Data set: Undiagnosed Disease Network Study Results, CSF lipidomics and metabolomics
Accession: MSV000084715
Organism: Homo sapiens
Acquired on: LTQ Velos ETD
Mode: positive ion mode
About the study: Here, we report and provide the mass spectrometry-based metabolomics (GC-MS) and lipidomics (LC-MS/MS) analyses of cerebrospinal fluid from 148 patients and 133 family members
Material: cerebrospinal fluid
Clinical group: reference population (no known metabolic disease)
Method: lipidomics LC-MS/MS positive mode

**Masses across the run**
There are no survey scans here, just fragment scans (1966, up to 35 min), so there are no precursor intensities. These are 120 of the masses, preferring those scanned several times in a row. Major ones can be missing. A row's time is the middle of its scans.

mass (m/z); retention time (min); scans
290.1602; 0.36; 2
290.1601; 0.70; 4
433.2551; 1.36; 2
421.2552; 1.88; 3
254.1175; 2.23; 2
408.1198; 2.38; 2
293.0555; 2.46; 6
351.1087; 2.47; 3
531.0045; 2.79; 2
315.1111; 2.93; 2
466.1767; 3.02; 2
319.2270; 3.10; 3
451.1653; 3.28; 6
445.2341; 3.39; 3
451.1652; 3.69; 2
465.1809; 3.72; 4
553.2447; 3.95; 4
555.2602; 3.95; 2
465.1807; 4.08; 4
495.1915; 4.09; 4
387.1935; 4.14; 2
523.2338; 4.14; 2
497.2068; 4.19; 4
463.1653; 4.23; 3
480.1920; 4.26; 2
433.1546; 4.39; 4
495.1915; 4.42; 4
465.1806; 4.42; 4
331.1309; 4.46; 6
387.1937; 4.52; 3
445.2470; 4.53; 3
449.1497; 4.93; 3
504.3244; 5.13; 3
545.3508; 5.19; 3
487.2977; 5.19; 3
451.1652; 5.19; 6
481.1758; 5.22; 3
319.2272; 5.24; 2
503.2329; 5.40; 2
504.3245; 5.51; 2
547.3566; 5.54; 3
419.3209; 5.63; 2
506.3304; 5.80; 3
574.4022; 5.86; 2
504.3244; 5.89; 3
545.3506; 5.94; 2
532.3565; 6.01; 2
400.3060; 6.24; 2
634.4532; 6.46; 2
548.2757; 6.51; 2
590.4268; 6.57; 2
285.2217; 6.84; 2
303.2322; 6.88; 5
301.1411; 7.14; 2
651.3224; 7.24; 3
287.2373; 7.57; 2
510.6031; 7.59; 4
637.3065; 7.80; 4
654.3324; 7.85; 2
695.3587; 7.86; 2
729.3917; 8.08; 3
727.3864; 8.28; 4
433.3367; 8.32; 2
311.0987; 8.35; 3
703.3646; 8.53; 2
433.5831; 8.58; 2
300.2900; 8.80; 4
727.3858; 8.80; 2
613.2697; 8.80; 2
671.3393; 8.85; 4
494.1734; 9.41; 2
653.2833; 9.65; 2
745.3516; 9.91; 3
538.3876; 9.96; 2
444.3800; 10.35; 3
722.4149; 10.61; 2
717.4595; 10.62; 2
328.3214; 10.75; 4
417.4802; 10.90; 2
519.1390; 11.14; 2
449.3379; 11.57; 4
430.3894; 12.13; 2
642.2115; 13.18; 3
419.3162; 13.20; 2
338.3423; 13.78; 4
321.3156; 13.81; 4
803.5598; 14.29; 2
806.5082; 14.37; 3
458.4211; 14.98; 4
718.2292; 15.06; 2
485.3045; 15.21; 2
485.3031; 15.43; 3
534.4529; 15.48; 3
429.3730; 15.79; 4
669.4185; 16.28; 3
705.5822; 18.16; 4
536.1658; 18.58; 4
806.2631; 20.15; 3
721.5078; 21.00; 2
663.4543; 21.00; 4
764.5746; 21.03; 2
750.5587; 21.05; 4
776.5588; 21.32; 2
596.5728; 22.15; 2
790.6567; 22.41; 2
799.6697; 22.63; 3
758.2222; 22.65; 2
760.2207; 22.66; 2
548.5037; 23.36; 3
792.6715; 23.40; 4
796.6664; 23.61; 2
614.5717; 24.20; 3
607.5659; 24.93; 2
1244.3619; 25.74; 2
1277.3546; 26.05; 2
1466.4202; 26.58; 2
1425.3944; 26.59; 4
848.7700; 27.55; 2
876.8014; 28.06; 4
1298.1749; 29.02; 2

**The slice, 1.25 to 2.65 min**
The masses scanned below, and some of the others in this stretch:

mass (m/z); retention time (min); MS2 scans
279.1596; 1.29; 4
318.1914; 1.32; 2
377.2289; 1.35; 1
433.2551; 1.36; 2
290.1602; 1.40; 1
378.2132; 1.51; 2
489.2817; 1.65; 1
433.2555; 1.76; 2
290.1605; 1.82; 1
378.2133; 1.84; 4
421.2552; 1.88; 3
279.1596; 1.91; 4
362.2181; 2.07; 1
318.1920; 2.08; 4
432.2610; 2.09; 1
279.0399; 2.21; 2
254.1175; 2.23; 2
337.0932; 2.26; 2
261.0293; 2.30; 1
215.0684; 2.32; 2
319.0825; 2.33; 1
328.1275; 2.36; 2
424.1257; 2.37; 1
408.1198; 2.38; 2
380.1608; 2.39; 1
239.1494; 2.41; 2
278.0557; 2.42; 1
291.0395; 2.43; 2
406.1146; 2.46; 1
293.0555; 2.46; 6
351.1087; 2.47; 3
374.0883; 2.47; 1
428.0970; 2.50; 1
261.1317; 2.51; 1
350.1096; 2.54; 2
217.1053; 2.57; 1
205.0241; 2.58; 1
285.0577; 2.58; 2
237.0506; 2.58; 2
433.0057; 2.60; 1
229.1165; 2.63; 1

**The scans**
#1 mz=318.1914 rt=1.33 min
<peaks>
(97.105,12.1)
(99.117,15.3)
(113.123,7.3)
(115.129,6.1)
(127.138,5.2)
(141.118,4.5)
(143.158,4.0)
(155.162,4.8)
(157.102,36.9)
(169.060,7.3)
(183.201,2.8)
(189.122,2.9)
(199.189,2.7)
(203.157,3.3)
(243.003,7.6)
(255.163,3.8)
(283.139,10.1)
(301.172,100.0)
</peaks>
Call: Composition C15H28NO6+; not identified further. A better scan would help confirm this. Some main peaks are unassigned, so the spectrum may be mixed.

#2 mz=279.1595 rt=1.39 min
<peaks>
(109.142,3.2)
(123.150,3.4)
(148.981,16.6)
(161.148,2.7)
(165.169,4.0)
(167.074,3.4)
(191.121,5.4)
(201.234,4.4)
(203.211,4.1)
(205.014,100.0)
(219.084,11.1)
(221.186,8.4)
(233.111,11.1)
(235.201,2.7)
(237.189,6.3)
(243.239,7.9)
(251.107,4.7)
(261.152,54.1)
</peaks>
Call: Tentative composition C16H23O4+. Some main peaks are unassigned, so the spectrum may be mixed.

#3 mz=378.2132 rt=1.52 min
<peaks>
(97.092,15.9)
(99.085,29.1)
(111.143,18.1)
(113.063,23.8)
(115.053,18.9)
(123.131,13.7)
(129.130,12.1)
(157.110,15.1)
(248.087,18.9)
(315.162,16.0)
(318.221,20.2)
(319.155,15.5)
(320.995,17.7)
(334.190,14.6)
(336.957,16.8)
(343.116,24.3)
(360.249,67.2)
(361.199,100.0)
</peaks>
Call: Tentative composition C17H32NO8+. A better scan would help confirm this. Some main peaks are unassigned, so the spectrum may be mixed.

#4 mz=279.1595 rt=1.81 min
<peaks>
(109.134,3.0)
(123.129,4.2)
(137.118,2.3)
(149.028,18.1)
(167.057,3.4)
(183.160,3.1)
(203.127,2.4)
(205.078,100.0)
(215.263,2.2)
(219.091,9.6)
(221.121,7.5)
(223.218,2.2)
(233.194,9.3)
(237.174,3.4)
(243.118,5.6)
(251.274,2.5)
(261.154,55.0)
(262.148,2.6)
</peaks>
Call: Composition C16H23O4+; not identified further. A better scan would help confirm this. Some main peaks are unassigned, so the spectrum may be mixed.

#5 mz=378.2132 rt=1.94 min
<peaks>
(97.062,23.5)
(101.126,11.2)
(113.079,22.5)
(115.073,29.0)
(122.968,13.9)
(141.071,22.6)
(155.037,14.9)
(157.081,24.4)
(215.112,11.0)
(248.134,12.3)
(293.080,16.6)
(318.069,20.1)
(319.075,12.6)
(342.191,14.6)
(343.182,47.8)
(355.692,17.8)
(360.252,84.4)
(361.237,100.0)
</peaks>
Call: Tentative composition C17H32NO8+. A better scan would help confirm this. Some main peaks are unassigned, so the spectrum may be mixed.

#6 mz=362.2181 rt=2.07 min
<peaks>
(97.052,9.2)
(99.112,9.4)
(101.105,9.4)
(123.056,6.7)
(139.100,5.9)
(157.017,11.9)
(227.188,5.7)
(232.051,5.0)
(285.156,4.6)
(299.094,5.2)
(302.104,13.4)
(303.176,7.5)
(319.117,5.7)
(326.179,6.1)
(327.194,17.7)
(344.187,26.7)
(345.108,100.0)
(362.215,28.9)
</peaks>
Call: Composition C17H32NO7+; not identified further. A better scan would help confirm this. Some main peaks are unassigned, so the spectrum may be mixed.

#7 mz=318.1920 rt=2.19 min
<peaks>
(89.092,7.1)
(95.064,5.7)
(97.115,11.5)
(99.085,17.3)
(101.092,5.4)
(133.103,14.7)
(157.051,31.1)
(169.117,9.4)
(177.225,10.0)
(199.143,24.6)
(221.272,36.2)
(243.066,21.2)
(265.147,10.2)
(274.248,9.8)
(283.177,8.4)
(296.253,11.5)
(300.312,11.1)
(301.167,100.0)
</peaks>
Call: Composition C15H28NO6+; not identified further. A better scan would help confirm this.

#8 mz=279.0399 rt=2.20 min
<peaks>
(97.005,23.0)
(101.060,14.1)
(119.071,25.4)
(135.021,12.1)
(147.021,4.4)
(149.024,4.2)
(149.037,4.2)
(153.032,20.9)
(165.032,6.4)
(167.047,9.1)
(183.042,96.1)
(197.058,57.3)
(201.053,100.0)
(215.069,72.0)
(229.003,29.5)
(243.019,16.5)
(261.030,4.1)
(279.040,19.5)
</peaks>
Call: Neutral losses: 2 H2O to 243.019. Ranked ion formulas (unconfirmed): C6H17O8P2+ 0.56. If right, neutral C6H16O8P2, [M+H]+. Assuming C6H17O8P2+: fragment formulas: 261.030 C6H15O7P2+, 243.019 C6H13O6P2+, 229.003 C5H11O6P2+, 197.058 C6H14O5P+, 183.042 C5H12O5P+, 167.047 C5H12O4P+, 165.032 C5H10O4P+, 153.032 C4H10O4P+, 149.037 C5H10O3P+, 147.021 C5H8O3P+, 135.021 C4H8O3P+, 119.071 C5H11O3+, 101.060 C5H9O2+, 97.005 CH6O3P+.

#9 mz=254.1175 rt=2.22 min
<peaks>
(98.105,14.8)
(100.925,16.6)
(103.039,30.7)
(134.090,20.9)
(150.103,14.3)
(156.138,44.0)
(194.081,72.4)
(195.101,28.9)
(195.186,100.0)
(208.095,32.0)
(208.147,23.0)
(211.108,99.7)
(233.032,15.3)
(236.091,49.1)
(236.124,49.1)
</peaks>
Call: Tentative composition C16H16NO2+. A better scan would help confirm this.

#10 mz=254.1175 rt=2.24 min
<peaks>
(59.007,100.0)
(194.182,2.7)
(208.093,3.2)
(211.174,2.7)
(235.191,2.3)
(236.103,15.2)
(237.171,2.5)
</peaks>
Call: Tentative composition C16H16NO2+. A better scan would help confirm this. Some main peaks are unassigned, so the spectrum may be mixed.

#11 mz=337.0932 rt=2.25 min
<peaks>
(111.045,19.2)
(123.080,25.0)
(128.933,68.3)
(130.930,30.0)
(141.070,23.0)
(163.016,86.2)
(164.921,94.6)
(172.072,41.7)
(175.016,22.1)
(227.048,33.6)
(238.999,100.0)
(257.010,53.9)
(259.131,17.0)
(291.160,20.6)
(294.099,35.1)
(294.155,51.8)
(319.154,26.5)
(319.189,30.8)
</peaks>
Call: Small ions: 141.070 C11H9+, 123.080 C8H11O+, 111.045 C6H7O2+.

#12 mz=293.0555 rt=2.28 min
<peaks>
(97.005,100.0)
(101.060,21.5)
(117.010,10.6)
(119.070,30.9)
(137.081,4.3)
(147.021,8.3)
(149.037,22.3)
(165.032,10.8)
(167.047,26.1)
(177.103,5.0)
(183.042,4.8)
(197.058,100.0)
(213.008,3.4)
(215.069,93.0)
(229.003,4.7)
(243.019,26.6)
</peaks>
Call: Small ions: 119.070 C5H11O3+, 101.060 C5H9O2+. Ranked ion formulas (unconfirmed): C7H19O8P2+ 0.44; C12H15NaO5P+ 0.09.

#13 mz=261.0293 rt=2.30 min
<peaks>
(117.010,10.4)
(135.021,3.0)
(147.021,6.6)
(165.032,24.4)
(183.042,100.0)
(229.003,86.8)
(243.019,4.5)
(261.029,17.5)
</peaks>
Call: Reads as metal adduct ion.

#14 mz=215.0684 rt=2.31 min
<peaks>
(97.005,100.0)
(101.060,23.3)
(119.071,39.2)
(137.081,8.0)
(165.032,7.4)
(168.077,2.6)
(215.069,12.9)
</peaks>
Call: Tentative composition C6H16O6P+. Class: Organic phosphonic acids and derivatives.
Peak formulas, by exact mass: 97.005 = CH6O3P+ | 101.060 = C5H9O2+ | 119.071 = C5H11O3+ loss of CH5O3P | 165.032 = C5H10O4P+ | 215.069 = C6H16O6P+ precursor

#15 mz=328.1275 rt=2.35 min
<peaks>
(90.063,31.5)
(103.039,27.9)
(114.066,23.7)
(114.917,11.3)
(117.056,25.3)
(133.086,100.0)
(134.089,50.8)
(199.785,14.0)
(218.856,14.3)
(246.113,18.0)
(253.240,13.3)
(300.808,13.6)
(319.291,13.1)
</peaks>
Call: Small ions: 133.086 C6H13O3+, 114.066 C4H8N3O+, 103.039 C4H7O3+. Possible markers: 133.086 (polyethylene glycol unit).

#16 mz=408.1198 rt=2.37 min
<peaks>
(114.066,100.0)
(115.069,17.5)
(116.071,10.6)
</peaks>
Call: Small ions: 116.071 C5H10NO2+, 114.066 C4H8N3O+. Ranked ion formulas (unconfirmed): C21H18N3O6+ 0.24.

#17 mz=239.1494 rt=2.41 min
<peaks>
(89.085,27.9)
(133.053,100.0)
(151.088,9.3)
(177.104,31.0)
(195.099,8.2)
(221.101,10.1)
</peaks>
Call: Composition C10H23O6+; not identified further. A better scan would help confirm this. Some main peaks are unassigned, so the spectrum may be mixed.

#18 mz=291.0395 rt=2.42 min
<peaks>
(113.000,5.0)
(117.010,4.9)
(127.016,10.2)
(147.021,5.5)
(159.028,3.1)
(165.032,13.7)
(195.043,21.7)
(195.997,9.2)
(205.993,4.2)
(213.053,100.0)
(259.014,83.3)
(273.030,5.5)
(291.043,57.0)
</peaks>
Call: Reads as metal adduct ion.

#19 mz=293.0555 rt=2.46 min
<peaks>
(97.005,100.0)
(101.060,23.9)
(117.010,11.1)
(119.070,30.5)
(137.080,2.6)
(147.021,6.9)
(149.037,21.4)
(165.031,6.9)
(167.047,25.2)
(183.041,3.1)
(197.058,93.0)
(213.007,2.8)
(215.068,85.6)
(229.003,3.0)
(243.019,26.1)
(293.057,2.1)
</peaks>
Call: Tentative composition C7H19O8P2+. This ion alone may not settle the call.
Peak formulas, by exact mass: 97.005 = CH6O3P+ | 101.060 = C5H9O2+ | 119.070 = C5H11O3+ | 147.021 = C5H8O3P+ | 149.037 = C5H10O3P+ | 165.031 = C5H10O4P+ | 167.047 = C5H12O4P+ | 197.058 = C6H14O5P+ loss of CH5O3P | 243.019 = C6H13O6P2+ | 293.057 = C7H19O8P2+ precursor

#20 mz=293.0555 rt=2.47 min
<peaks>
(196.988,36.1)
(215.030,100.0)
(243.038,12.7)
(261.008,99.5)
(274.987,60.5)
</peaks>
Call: Tentative composition C7H19O8P2+. This ion alone may not settle the call. Some main peaks are unassigned, so the spectrum may be mixed.

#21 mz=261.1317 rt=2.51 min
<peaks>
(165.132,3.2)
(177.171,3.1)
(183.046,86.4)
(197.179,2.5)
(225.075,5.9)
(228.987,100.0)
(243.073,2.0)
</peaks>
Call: Tentative composition C10H22NaO6+. This ion alone may not settle the call. Some main peaks are unassigned, so the spectrum may be mixed.

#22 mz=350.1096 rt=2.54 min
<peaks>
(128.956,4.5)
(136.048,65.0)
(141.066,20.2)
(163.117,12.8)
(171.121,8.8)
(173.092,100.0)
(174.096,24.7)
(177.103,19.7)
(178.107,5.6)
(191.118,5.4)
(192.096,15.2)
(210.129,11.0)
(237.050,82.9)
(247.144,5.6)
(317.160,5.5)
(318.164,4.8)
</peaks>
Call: Small ions: 173.092 C7H13N2O3+, 141.066 C6H9N2O2+.

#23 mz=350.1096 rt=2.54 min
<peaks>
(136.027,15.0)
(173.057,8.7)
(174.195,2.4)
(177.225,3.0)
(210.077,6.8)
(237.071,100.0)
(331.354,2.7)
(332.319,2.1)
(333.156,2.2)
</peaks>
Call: No confident match or formula.

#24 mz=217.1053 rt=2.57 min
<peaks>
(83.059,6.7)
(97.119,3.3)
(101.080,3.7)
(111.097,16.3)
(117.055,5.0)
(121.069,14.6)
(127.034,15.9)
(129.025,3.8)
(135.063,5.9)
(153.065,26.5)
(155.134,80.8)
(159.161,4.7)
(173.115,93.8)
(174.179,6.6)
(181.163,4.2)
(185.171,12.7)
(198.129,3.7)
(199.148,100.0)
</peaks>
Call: Neutral losses: CO2 to 173.115.

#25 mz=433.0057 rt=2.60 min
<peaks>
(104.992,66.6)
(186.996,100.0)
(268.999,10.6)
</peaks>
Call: Probably not a sample metabolite as such: salt cluster ion, C10H15O10Na6+.

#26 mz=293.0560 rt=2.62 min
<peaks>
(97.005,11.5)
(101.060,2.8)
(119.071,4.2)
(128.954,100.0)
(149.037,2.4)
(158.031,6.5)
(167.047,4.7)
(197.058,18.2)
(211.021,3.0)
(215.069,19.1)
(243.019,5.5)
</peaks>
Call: Tentative composition C7H19O8P2+. This ion alone may not settle the call. Some main peaks are unassigned, so the spectrum may be mixed.

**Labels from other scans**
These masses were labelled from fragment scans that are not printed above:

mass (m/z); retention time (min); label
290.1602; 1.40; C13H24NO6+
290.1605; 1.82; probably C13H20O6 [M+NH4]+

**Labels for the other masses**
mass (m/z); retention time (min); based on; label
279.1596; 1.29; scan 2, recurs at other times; tentatively C16H23O4+ (the spectrum may be mixed) (perhaps background, or a peak's tail)
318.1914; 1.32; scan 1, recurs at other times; probably C15H28NO6+ (the spectrum may be mixed) (perhaps background, or a peak's tail)
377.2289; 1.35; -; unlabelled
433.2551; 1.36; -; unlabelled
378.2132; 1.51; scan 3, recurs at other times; tentatively C17H32NO8+ (the spectrum may be mixed) (perhaps background, or a peak's tail)
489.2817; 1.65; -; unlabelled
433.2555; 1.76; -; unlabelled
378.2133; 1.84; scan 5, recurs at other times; tentatively C17H32NO8+ (the spectrum may be mixed) (perhaps background, or a peak's tail)
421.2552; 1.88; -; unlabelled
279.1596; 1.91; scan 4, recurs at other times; probably C16H23O4+ (the spectrum may be mixed) (perhaps background, or a peak's tail)
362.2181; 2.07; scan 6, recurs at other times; probably C17H32NO7+ (the spectrum may be mixed) (perhaps background, or a peak's tail)
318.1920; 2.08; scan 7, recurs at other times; probably C15H28NO6+ (perhaps background, or a peak's tail)
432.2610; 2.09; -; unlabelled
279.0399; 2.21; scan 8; unlabelled
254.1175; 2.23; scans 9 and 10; tentatively C16H16NO2+
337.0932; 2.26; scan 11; unlabelled
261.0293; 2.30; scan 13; probably a metal adduct ion
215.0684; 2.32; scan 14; tentatively C6H16O6P+
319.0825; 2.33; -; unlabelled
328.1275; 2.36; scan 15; unlabelled
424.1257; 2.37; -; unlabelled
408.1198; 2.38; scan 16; unlabelled
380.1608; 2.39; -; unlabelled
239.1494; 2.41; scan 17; probably C10H23O6+ (the spectrum may be mixed)
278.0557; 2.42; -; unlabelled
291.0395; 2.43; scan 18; probably a metal adduct ion
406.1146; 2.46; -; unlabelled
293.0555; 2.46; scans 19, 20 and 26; tentatively C7H19O8P2+
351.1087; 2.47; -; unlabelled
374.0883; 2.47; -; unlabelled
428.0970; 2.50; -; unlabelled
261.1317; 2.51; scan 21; tentatively C10H22NaO6+ (the spectrum may be mixed)
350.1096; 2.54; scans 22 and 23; unlabelled
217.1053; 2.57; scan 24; unlabelled
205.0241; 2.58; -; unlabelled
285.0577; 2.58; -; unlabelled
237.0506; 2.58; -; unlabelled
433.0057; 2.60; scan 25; probably a salt cluster ion
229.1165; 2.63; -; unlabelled